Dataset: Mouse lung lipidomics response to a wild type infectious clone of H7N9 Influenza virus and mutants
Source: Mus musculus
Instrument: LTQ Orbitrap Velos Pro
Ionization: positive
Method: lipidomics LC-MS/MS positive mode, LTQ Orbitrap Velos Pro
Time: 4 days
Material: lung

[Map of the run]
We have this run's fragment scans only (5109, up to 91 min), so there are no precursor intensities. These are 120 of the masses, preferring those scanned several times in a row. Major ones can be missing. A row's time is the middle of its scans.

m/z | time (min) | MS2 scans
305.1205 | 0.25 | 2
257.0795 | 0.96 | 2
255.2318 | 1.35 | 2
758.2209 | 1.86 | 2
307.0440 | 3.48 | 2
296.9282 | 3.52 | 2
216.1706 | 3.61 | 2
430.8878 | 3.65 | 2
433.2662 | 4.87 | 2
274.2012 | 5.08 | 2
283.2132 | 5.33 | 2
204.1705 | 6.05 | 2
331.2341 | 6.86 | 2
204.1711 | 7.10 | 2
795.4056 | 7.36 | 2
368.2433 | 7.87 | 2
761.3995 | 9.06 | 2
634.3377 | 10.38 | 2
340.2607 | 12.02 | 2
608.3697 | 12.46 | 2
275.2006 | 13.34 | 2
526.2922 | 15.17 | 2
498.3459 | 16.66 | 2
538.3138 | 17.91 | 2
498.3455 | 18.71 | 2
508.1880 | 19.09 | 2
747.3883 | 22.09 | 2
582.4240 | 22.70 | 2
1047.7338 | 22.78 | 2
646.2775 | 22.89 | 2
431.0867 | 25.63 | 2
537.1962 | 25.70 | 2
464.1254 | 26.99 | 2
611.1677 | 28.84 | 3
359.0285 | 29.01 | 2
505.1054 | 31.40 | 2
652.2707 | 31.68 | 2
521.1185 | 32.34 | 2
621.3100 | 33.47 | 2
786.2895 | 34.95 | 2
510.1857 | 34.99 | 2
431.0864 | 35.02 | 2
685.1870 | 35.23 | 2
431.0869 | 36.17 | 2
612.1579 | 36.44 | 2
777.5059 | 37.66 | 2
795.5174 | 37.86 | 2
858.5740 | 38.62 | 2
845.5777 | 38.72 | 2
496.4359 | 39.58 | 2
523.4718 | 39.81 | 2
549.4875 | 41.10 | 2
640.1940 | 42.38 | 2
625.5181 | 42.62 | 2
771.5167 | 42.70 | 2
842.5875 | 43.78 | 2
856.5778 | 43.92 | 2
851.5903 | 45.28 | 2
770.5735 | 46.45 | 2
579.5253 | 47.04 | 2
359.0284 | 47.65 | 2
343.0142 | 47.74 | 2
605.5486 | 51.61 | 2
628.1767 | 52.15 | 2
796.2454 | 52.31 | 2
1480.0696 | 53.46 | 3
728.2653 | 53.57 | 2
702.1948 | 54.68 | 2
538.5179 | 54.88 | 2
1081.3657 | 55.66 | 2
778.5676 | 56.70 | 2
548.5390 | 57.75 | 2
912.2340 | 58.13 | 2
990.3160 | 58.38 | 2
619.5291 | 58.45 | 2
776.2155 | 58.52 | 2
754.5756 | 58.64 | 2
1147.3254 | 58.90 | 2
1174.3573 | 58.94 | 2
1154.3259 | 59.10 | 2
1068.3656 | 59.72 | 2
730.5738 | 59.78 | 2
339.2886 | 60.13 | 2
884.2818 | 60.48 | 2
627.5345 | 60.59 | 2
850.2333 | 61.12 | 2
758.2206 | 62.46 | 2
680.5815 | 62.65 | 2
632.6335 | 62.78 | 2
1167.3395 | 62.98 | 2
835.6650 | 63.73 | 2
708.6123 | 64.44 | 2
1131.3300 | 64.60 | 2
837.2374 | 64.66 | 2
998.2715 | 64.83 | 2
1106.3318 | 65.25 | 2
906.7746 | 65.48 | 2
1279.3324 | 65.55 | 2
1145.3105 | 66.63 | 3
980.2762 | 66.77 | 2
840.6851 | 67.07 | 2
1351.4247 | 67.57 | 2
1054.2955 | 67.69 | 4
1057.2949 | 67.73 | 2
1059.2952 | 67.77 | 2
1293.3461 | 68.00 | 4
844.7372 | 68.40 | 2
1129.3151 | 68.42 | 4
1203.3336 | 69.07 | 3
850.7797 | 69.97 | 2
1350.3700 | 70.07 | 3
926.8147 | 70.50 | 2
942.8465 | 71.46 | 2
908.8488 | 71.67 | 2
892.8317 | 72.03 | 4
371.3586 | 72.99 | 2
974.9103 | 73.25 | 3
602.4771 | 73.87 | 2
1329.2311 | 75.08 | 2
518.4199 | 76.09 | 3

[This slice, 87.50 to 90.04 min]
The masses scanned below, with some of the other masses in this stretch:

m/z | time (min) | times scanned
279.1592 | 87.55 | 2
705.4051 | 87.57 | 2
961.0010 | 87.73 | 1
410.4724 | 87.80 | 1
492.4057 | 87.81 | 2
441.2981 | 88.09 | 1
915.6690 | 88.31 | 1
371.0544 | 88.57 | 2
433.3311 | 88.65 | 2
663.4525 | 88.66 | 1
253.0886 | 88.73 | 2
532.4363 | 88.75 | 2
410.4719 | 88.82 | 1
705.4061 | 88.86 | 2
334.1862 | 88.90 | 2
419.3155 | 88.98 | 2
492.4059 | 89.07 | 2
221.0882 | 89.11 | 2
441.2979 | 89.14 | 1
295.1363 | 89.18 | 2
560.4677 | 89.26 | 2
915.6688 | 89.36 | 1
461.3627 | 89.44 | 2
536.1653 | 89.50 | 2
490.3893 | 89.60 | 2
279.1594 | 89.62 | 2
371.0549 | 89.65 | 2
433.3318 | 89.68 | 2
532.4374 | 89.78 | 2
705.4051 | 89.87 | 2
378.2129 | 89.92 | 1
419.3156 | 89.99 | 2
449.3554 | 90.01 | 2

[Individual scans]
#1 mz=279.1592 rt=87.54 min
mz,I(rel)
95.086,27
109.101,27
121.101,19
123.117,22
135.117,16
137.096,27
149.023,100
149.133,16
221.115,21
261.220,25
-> The ion is C16H23O4+. Estimated probability 1.00. Likely class: Benzene and substituted derivatives.
Peak formulas, by exact mass:
  95.086 = C7H11+
  109.101 = C8H13+
  121.101 = C9H13+
  123.117 = C9H15+
  135.117 = C10H15+
  137.096 = C9H13O+
  149.023 = C8H5O3+
  149.133 = C11H17+

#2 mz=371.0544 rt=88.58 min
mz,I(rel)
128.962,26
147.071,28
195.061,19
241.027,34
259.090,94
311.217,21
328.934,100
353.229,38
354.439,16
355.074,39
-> Likely metal adduct ion. A better scan would help confirm this. Estimated probability 0.76.

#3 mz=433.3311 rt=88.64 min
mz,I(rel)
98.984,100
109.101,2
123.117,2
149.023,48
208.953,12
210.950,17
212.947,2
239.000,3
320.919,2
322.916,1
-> Ion formula probably C27H45O4+. Much of the strong signal is not assigned to this ion.

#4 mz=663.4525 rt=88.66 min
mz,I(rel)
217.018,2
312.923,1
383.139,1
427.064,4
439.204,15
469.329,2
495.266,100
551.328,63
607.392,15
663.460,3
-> Level 2: Tris(2,4-di-tert-butylphenyl)phosphate | C42H63O4P | [M+H]+ | CC(C)(C)c1ccc(OP(=O)(Oc2ccc(C(C)(C)C)cc2C(C)(C)C)Oc2ccc(C(C)(C)C)cc2C(C)(C)C)c(C(C)(C)C)c1.
Peak formulas, by exact mass:
  439.204 = C26H32O4P+
  495.266 = C30H40O4P+
  551.328 = C34H48O4P+
  607.392 = C38H56O4P+
  663.460 = C42H64O4P+ precursor

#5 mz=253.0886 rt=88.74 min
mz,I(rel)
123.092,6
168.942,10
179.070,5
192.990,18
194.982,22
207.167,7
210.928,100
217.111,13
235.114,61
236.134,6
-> Precursor loses HCl to 217.111.

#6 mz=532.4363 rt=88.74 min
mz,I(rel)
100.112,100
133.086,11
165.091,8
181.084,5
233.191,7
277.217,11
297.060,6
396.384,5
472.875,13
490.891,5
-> Ion formula probably C33H58NO4+. A better scan would help confirm this. Estimated probability 0.69.
Peak formulas, by exact mass:
  100.112 = C6H14N+
  165.091 = C10H13O2+
  233.191 = C16H25O+
  277.217 = C18H29O2+
  396.384 = C25H50NO2+

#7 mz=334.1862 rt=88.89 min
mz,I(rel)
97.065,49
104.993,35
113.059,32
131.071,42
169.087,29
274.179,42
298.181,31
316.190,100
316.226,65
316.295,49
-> Ion formula probably C15H28NO7+. This spectrum alone may not be enough to confirm it.

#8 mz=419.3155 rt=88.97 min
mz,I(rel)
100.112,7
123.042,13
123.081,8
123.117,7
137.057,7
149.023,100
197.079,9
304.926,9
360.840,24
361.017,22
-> Tentatively Diisononyl phthalate, CC(C)CCCCCCOC(=O)c1ccccc1C(=O)OCCCCCCC(C)C or a related isomer (C26H42O4, [M+H]+). Estimated probability 0.55.
Structure candidates for C26H42O4 [M+H]+, most likely first:
  Diisononyl phthalate, CC(C)CCCCCCOC(=O)c1ccccc1C(=O)OCCCCCCC(C)C, p=50%
  something else, p=50%
Peak formulas, by exact mass:
  123.081 = C8H11O+
  123.117 = C9H15+
  149.023 = C8H5O3+

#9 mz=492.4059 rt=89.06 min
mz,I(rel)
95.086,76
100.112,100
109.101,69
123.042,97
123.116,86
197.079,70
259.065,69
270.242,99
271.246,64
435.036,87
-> Ion formula probably C30H54NO4+. A better scan would help confirm this.

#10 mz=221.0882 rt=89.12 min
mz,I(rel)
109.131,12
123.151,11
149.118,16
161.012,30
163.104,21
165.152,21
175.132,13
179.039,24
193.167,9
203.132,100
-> Unassigned.

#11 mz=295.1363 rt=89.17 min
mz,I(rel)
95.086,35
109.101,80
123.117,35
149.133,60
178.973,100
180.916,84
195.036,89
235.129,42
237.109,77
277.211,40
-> By mass alone: 149.133 C11H17+, 123.117 C9H15+, 109.101 C8H13+, 95.086 C7H11+.

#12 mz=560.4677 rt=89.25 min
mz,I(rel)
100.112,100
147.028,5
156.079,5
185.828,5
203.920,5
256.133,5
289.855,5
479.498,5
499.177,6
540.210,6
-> Ion formula probably C35H62NO4+. A better scan would help confirm this. Estimated probability 0.74.
Peak formulas, by exact mass:
  100.112 = C6H14N+
  256.133 = C16H18NO2+

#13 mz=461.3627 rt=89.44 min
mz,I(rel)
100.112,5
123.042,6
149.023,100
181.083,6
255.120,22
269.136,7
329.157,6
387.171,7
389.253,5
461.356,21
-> Likely formula C29H48O4 ([M+H]+, ion C29H49O4+). A better scan would help confirm this. Estimated probability 0.75.
Structure candidates for C29H48O4 [M+H]+, most likely first:
  1-O-decyl 2-O-undecyl benzene-1,2-dicarboxylate, CCCCCCCCCCCOC(=O)c1ccccc1C(=O)OCCCCCCCCCC, p=15%
  2-henicosoxycarbonylbenzoic acid, CCCCCCCCCCCCCCCCCCCCCOC(=O)c1ccccc1C(=O)O, p=5%
  something else, p=80%
Peak formulas, by exact mass:
  149.023 = C8H5O3+

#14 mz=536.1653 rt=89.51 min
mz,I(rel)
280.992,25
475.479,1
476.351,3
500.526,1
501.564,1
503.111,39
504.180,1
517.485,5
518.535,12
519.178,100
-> Likely siloxane background ion. A better scan would help confirm this. Estimated probability 0.93.

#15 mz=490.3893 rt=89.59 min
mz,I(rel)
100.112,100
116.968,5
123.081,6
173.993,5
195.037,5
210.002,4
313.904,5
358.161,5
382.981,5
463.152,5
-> Ion formula probably C30H52NO4+. A better scan would help confirm this. Estimated probability 0.74.
Peak formulas, by exact mass:
  100.112 = C6H14N+
  123.081 = C8H11O+

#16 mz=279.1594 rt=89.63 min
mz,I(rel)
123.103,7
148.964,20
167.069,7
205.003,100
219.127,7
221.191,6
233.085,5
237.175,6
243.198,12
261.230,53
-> The ion is C16H23O4+. A better scan would help confirm this. Much of the strong signal is not assigned to this ion.

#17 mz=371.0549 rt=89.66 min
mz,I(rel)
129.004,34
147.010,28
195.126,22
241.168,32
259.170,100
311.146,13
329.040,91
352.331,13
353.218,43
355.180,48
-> Likely metal adduct ion. A better scan would help confirm this. Estimated probability 0.76.

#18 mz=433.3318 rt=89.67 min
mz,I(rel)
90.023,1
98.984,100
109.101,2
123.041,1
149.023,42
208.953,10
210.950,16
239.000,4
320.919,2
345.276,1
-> Ion formula probably C27H45O4+. Much of the strong signal is not assigned to this ion.

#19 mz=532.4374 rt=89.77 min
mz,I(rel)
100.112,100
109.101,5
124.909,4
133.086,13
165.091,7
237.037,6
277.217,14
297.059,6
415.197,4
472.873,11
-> Candidate ion formulas, none certain: C30H62NO4S+, score 0.46; C33H58NO4+, score 0.19. By mass alone: 165.091 C10H13O2+, 133.086 C6H13O3+, 100.112 C6H14N+.

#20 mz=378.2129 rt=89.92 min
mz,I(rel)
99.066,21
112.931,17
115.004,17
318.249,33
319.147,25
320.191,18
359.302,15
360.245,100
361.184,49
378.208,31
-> By mass alone: 99.066 C3H7N4+.

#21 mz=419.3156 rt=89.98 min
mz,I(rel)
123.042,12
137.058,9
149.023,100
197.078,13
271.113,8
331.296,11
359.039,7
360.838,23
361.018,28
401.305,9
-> Tentatively Diisononyl phthalate, CC(C)CCCCCCOC(=O)c1ccccc1C(=O)OCCCCCCC(C)C or a related isomer (C26H42O4, [M+H]+). Estimated probability 0.55.
Structure candidates for C26H42O4 [M+H]+, most likely first:
  Diisononyl phthalate, CC(C)CCCCCCOC(=O)c1ccccc1C(=O)OCCCCCCC(C)C, p=50%
  something else, p=50%
Peak formulas, by exact mass:
  149.023 = C8H5O3+
  401.305 = C26H41O3+

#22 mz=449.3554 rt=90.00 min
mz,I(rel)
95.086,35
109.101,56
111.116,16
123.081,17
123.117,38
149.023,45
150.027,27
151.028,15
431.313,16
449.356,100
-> By mass alone: 123.117 C9H15+, 123.081 C8H11O+, 109.101 C8H13+, 95.086 C7H11+.

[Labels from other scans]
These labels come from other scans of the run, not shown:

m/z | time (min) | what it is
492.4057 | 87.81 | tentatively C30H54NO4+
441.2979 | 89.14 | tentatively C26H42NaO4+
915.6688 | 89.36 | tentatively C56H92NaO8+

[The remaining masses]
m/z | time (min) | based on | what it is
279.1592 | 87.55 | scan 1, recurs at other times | C16H23O4+ (perhaps background, or a peak's tail)
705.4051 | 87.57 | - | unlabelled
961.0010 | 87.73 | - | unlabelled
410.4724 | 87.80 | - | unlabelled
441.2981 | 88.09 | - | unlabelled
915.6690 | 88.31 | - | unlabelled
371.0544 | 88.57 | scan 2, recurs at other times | probably a metal adduct ion (perhaps background, or a peak's tail)
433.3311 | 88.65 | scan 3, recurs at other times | tentatively C27H45O4+ (the spectrum may be mixed) (perhaps background, or a peak's tail)
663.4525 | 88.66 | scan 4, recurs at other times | putatively Tris(2,4-di-tert-butylphenyl)phosphate, C42H63O4P [M+H]+, usually a lab contaminant (perhaps background, or a peak's tail)
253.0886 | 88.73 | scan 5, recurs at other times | unlabelled (perhaps background, or a peak's tail)
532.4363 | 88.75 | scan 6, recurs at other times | tentatively C33H58NO4+ (perhaps background, or a peak's tail)
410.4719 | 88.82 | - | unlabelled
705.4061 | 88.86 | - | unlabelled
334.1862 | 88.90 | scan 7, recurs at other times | tentatively C15H28NO7+ (perhaps background, or a peak's tail)
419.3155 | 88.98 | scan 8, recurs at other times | tentatively Diisononyl phthalate or an isomer, C26H42O4 [M+H]+, usually a lab contaminant (perhaps background, or a peak's tail)
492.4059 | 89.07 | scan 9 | tentatively C30H54NO4+
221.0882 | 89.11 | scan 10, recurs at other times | unlabelled (perhaps background, or a peak's tail)
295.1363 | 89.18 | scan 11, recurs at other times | unlabelled (perhaps background, or a peak's tail)
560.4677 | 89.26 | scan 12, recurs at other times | tentatively C35H62NO4+ (perhaps background, or a peak's tail)
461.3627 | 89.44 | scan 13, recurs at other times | probably C29H48O4 [M+H]+ (perhaps background, or a peak's tail)
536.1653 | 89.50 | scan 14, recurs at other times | probably a siloxane background ion (perhaps background, or a peak's tail)
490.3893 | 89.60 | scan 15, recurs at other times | tentatively C30H52NO4+ (perhaps background, or a peak's tail)
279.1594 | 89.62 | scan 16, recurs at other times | probably C16H23O4+ (the spectrum may be mixed) (perhaps background, or a peak's tail)
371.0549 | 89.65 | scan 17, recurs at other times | probably a metal adduct ion (perhaps background, or a peak's tail)
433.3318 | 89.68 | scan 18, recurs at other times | tentatively C27H45O4+ (the spectrum may be mixed) (perhaps background, or a peak's tail)
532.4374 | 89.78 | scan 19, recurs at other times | unlabelled (perhaps background, or a peak's tail)
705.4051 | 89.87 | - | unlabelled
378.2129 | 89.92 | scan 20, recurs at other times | unlabelled (perhaps background, or a peak's tail)
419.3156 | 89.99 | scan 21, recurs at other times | tentatively Diisononyl phthalate or an isomer, C26H42O4 [M+H]+, usually a lab contaminant (perhaps background, or a peak's tail)
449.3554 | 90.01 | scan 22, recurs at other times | unlabelled (perhaps background, or a peak's tail)